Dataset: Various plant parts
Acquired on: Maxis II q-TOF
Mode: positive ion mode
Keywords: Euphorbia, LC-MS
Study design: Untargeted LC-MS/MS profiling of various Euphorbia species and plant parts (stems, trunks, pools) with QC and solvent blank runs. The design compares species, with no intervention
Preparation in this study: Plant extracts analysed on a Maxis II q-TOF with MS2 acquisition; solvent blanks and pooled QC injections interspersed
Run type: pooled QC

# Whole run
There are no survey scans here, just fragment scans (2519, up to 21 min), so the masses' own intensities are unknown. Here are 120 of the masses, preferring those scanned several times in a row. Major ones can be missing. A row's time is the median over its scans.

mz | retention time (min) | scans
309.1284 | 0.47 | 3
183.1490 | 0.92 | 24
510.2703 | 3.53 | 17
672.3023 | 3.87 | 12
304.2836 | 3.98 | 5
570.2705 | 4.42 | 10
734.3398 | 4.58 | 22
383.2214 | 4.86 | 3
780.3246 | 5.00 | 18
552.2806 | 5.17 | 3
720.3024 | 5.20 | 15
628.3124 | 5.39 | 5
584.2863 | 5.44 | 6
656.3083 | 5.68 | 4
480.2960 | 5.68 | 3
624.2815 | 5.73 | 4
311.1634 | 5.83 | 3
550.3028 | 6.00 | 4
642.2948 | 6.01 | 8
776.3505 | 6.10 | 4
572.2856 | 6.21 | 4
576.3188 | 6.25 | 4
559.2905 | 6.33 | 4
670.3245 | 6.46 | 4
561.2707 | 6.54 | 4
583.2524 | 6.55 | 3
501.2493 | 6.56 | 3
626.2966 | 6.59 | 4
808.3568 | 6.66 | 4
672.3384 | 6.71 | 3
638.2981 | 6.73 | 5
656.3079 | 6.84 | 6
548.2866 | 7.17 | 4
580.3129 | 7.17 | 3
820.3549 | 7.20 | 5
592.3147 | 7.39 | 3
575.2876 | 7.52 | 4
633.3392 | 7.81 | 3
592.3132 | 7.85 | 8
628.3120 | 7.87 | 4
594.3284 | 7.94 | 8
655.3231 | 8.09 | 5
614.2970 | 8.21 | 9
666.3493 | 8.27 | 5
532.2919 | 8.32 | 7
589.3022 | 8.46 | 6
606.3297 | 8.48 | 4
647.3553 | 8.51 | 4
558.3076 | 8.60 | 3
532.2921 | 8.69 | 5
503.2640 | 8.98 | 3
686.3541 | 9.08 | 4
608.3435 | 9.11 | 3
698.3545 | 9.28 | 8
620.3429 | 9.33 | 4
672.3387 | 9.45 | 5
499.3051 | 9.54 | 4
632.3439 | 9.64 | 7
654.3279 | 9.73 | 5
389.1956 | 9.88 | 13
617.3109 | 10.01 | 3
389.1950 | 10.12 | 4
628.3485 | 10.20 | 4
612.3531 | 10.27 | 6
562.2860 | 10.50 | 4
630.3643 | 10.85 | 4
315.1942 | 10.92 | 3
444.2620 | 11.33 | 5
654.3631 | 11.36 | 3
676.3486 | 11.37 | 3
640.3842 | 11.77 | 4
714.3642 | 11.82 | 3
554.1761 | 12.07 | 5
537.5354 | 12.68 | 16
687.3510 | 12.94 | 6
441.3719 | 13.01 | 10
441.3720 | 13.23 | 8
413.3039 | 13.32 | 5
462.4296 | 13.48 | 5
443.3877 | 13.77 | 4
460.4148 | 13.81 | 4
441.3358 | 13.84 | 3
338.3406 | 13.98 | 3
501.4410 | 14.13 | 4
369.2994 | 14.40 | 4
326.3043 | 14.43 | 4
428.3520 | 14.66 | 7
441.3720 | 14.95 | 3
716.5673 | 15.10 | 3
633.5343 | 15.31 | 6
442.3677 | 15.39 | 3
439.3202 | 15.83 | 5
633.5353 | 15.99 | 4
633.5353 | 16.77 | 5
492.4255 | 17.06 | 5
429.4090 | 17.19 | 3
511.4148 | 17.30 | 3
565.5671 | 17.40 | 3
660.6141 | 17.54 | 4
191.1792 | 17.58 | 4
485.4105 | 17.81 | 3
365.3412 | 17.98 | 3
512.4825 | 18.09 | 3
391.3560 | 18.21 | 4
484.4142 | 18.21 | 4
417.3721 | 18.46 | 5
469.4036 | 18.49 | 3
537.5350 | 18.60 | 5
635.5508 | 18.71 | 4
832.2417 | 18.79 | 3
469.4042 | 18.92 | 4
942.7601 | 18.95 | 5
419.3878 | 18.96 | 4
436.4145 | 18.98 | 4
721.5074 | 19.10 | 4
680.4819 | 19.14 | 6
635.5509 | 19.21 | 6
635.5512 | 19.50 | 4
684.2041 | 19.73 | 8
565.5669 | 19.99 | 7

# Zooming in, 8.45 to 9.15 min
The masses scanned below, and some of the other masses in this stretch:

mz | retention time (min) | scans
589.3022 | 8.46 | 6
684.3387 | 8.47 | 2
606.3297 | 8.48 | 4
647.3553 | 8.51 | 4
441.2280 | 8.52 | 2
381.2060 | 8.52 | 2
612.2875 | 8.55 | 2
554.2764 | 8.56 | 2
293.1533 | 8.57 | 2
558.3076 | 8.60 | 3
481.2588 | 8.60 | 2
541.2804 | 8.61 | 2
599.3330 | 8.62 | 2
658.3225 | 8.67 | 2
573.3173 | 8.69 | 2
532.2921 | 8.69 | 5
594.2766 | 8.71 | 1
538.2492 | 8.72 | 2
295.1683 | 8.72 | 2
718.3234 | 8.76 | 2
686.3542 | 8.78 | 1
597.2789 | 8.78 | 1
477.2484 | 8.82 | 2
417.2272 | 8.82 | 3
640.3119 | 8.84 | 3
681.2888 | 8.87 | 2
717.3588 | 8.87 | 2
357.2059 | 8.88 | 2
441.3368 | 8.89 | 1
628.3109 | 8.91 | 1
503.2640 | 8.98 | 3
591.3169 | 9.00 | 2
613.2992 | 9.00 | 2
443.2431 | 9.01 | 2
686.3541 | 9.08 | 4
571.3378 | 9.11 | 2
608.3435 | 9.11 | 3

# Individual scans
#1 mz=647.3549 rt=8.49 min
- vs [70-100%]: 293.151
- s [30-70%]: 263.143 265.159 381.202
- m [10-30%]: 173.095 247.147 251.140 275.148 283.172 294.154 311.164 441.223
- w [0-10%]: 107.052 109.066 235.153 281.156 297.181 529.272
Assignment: Composition C34H51N2O10+; not identified further. This ion alone may not settle the call. Estimated probability 0.96.

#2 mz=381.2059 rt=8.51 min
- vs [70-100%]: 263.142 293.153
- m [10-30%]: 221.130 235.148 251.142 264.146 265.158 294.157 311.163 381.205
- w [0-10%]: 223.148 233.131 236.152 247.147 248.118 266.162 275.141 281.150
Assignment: Fragments: 293.153 C20H21O2+, 265.158 C19H21O+, 263.142 C19H19O+. Composition C24H29O4+; not identified further. Estimated probability 0.97.

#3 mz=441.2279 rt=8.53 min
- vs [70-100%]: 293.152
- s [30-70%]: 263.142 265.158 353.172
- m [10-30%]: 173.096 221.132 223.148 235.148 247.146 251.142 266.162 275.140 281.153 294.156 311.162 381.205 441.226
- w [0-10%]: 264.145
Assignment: Peaks explained: 293.152 C20H21O2+, 265.158 C19H21O+, 263.142 C19H19O+. Composition C26H33O6+; not identified further. Estimated probability 0.97.

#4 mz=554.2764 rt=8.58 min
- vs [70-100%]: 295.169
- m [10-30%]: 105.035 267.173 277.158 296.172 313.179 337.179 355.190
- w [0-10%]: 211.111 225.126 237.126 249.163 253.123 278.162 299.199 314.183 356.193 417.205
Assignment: Peaks explained: 355.190 C22H27O4+, 337.179 C22H25O3+, 313.179 C20H25O3+, 295.169 C20H23O2+, 277.158 C20H21O+, 267.173 C19H23O+. Likely formula C31H36O8 ([M+NH4]+, ion C31H40NO8+). Estimated probability 0.82. Class: Prenol lipids.

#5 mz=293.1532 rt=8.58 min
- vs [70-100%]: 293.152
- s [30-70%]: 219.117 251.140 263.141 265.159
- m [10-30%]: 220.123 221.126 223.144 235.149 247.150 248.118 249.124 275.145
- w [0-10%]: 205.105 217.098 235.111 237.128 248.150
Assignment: Assigned ions: 263.141 C19H19O+, 219.117 C17H15+. Composition C20H21O2+; not identified further. Estimated probability 0.91.

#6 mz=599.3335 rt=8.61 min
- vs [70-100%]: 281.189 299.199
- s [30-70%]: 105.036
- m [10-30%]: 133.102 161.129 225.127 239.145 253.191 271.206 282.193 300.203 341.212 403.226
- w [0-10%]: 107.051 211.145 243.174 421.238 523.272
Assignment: Tentative composition C33H47N2O8+. This ion alone may not settle the call. Estimated probability 0.85.

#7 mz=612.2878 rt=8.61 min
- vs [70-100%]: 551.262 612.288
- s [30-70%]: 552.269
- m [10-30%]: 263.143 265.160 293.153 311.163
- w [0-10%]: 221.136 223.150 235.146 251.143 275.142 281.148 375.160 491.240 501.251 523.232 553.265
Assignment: Neutral losses: C2H4O2 to 552.269. Likely formula C32H44O10 ([M+Na]+, ion C32H44NaO10+). What was isolated is the M+1 isotope of that ion. Estimated probability 0.88.

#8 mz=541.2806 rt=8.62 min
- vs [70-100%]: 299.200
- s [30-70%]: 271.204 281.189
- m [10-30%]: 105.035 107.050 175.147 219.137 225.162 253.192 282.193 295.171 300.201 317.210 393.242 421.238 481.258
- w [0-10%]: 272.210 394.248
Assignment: Neutral losses: C2H4O2 to 481.258. Peaks explained: 393.242 C26H33O3+, 317.210 C20H29O3+, 299.200 C20H27O2+, 281.189 C20H25O+, 271.204 C19H27O+, 105.035 C7H5O+. Likely formula C31H40O8 ([M+H]+, ion C31H41O8+). Estimated probability 0.84.

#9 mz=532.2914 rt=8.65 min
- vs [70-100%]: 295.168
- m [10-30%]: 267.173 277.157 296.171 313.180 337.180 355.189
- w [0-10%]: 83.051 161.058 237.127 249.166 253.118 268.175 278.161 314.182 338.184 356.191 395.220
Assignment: Likely formula C29H38O8 ([M+NH4]+, ion C29H42NO8+). Estimated probability 0.87. Class: Prenol lipids. This scan alone may not settle the call.

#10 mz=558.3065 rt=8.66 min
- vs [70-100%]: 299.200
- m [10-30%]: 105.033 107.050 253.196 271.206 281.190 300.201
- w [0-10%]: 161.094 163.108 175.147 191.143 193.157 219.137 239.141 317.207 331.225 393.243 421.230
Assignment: Appears at about the same time as scan 8, and together they fit one molecule, C31H40O8, as [M+H]+ there and [M+NH4]+ here. So this ion is probably C31H44NO8+.

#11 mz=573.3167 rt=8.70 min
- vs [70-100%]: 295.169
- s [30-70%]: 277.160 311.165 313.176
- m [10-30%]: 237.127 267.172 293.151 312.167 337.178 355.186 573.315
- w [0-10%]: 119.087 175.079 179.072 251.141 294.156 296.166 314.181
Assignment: Composition C31H45N2O8+; not identified further. This ion alone may not settle the call. Estimated probability 0.90.

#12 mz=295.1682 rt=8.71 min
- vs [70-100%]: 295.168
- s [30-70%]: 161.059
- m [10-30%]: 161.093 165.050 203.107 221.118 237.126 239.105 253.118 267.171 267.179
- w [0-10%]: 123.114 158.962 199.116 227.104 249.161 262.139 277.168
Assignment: Neutral losses: CO to 267.171, CH2O2 to 249.161, C4H8 to 239.105, C5H8 to 227.104. Fragments: 267.171 C19H23O+, 239.105 C16H15O2+, 237.126 C17H17O+, 161.059 C10H9O2+. Tentative composition C20H23O2+.

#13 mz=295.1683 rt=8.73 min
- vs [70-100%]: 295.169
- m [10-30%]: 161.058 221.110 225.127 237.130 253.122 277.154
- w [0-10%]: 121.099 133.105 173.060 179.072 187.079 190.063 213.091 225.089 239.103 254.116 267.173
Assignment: Neutral losses: CO to 267.173, C3H6 to 253.122, C4H8 to 239.103. Fragments: 237.130 C17H17O+, 225.127 C16H17O+, 161.058 C10H9O2+. Tentative composition C20H23O2+. Estimated probability 0.80.

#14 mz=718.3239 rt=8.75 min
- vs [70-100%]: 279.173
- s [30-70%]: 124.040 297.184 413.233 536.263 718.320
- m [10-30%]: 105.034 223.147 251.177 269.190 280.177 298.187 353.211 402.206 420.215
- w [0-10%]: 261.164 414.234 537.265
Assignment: Fragments: 297.184 C20H25O2+, 279.173 C20H23O+, 251.177 C19H23+, 124.040 C6H6NO2+. Likely formula C40H47NO11 ([M+H]+, ion C40H48NO11+). Estimated probability 0.85.

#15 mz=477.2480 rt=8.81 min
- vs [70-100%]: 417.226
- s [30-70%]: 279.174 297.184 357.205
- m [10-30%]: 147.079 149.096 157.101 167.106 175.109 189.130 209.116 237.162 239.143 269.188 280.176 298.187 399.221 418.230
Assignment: Assigned ions: 417.226 C24H33O6+, 297.184 C20H25O2+. Likely formula C26H36O8 ([M+H]+, ion C26H37O8+). Estimated probability 0.99. Class: Prenol lipids.

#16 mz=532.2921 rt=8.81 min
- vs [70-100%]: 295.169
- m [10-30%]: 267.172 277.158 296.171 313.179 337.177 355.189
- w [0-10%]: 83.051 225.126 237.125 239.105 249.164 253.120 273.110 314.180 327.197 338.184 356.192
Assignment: Likely formula C29H38O8 ([M+NH4]+, ion C29H42NO8+). Estimated probability 0.87. Class: Prenol lipids. This scan alone may not settle the call.

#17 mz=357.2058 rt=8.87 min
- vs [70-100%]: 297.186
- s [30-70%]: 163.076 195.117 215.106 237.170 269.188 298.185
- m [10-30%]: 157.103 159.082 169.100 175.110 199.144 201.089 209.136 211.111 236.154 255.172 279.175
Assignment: Neutral losses: C2H4O2 to 297.186. Peaks explained: 297.186 C20H25O2+, 269.188 C19H25O+, 215.106 C14H15O2+, 163.076 C10H11O2+. Tentative composition C22H29O4+. Estimated probability 0.88.
Structure candidates for C22H32O6 [M+H-2H2O]+, most likely first: CC(=O)OCC(=CC(=O)O)CCC1C(C=O)=CC(O)C2C(C)(C)CCCC12C, p=21%; other, p=79%

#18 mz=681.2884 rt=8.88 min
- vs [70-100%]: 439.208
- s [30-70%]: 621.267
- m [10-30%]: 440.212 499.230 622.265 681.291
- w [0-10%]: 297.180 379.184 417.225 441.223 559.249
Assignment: Likely formula C35H46O12 ([M+Na]+, ion C35H46NaO12+). Estimated probability 0.96.
Structure candidates for C35H46O12 [M+Na]+, most likely first: CC(=O)OC1CC(C)(O)CC2C1(OC(C)=O)CC1(C)C(OC(C)=O)C3C(OC(=O)c4ccccc4)C(C)CC3(O)C(OC(C)=O)C21C, p=7%; CC(=O)OC1C2C(OC(=O)c3ccccc3)C(C)CC2(O)C(OC(C)=O)C2(C)C3CC(C)(OC(C)=O)CC(O)C3(OC(C)=O)CC12C, p=4%; other, p=89%

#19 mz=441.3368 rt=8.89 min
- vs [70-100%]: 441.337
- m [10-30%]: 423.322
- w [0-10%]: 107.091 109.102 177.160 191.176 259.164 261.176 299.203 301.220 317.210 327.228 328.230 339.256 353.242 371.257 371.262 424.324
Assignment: Neutral losses: H2O to 423.322. Assigned ions: 423.322 C29H43O2+, 371.257 C24H35O3+, 327.228 C22H31O2+, 317.210 C20H29O3+, 299.203 C20H27O2+, 109.102 C8H13+. Tentative composition C29H45O3+.

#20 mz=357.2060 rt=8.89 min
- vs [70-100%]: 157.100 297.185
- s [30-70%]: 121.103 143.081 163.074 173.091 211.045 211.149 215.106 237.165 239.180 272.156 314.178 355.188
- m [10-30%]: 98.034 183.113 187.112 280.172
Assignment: Neutral losses: C2H4O2 to 297.185, C6H10O4 to 211.149. Assigned product ions: 297.185 C20H25O2+, 211.149 C16H19+, 157.100 C12H13+. Tentative composition C22H29O4+.

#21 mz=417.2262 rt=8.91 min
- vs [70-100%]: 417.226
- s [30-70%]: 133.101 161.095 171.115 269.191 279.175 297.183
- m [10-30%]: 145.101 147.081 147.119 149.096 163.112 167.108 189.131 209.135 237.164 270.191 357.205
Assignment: Peaks explained: 297.183 C20H25O2+, 279.175 C20H23O+, 269.191 C19H25O+. Composition C24H33O6+; not identified further. Estimated probability 0.99.

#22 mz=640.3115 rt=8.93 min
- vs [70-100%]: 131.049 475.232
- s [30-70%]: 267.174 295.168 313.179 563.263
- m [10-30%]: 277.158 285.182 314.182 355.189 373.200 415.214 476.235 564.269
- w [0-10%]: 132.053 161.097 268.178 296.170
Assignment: Fragments: 475.232 C26H35O8+, 295.168 C20H23O2+, 131.049 C9H7O+. Likely formula C35H42O10 ([M+NH4]+, ion C35H46NO10+). Estimated probability 0.98.

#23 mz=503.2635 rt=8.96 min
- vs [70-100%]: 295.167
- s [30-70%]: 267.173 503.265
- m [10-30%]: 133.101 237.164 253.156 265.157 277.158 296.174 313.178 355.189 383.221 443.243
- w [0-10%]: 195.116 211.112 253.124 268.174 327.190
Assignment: Fragment formulas: 313.178 C20H25O3+, 295.167 C20H23O2+, 267.173 C19H23O+, 253.156 C18H21O+, 237.164 C18H21+, 133.101 C10H13+. Composition C28H39O8+; not identified further. Estimated probability 0.97. Class: Prenol lipids.

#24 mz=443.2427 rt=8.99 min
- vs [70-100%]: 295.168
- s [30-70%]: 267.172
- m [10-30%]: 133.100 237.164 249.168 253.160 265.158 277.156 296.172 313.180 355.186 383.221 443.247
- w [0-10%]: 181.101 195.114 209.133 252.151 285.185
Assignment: Assigned product ions: 295.168 C20H23O2+, 267.172 C19H23O+. Composition C26H35O6+; not identified further. Estimated probability 0.91.

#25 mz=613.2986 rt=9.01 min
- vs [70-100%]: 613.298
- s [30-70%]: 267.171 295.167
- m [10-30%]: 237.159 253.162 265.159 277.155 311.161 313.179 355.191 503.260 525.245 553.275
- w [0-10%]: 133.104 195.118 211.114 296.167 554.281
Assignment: Neutral losses: C2H4O2 to 553.275. Peaks explained: 265.159 C19H21O+, 253.162 C11H25O6+, 211.114 C15H15O+, 195.118 C15H15+. Likely formula C32H46O10 ([M+Na]+, ion C32H46NaO10+). Estimated probability 0.77.

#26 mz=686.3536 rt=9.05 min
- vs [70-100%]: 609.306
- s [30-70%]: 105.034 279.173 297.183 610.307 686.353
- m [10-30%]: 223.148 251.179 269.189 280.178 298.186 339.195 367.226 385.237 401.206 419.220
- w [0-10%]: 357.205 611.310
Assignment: Fragment formulas: 609.306 C35H45O9+, 419.220 C27H31O4+, 297.183 C20H25O2+, 279.173 C20H23O+, 269.189 C19H25O+, 105.034 C7H5O+. Composition C37H52NO11+; not identified further. Estimated probability 0.98.

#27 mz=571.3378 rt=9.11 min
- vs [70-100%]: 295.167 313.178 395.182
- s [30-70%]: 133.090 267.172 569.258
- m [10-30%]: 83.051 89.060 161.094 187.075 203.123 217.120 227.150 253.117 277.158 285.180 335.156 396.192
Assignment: Low-mass fragments fit 89.060 C4H9O2+, 83.051 C5H7O+. Possible markers: 89.060 (polyethylene glycol unit).

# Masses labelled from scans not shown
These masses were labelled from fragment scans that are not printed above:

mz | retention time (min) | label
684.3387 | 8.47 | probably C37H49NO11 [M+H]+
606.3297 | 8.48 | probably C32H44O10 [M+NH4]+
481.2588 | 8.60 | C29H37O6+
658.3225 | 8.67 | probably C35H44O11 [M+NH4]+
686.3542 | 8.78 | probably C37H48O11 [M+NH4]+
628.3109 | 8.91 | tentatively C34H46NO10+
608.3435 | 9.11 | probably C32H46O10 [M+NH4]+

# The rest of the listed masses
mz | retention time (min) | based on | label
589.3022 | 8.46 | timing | probably [M+H]+ of the molecule that gives 606.3297 (C32H44O10)
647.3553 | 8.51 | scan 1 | probably C34H51N2O10+
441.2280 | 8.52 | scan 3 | C26H33O6+
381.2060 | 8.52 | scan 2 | C24H29O4+
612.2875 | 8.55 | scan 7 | perhaps an isotope peak of C32H44NaO10+
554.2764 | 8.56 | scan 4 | probably C31H36O8 [M+NH4]+
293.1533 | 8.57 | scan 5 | C20H21O2+
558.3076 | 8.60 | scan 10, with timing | probably [M+NH4]+ of the molecule that gives 541.2804 (C31H40O8)
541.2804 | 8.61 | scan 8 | probably C31H40O8 [M+H]+
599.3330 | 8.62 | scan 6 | tentatively C33H47N2O8+
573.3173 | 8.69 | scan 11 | probably C31H45N2O8+
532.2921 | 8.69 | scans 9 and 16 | probably C29H38O8 [M+NH4]+
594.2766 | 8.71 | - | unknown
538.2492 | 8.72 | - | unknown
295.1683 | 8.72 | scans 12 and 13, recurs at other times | tentatively C20H23O2+ (perhaps background, or a peak's tail)
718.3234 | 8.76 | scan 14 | probably C40H47NO11 [M+H]+
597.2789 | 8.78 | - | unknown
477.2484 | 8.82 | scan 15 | probably C26H36O8 [M+H]+
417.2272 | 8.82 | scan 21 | C24H33O6+
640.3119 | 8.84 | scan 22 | probably C35H42O10 [M+NH4]+
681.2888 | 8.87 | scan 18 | probably C35H46O12 [M+Na]+
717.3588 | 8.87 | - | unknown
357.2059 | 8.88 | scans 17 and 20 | tentatively C22H29O4+
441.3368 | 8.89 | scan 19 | tentatively C29H45O3+
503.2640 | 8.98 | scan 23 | C28H39O8+
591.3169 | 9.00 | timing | probably [M+H]+ of the molecule that gives 613.2992 (C32H46O10)
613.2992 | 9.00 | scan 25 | probably C32H46O10 [M+Na]+
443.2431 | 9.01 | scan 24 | C26H35O6+
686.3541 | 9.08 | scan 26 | C37H52NO11+
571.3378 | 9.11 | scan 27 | unknown

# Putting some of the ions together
- At 8.48 min, 2 masses probably come from one molecule, C32H44O10: 606.3297 [M+NH4]+ and 589.3022 [M+H]+.
- At 8.61 min, 2 masses probably come from one molecule, C31H40O8: 541.2804 [M+H]+ and 558.3076 [M+NH4]+.
- At 9.00 min, 2 masses probably come from one molecule, C32H46O10: 613.2992 [M+Na]+ and 591.3169 [M+H]+.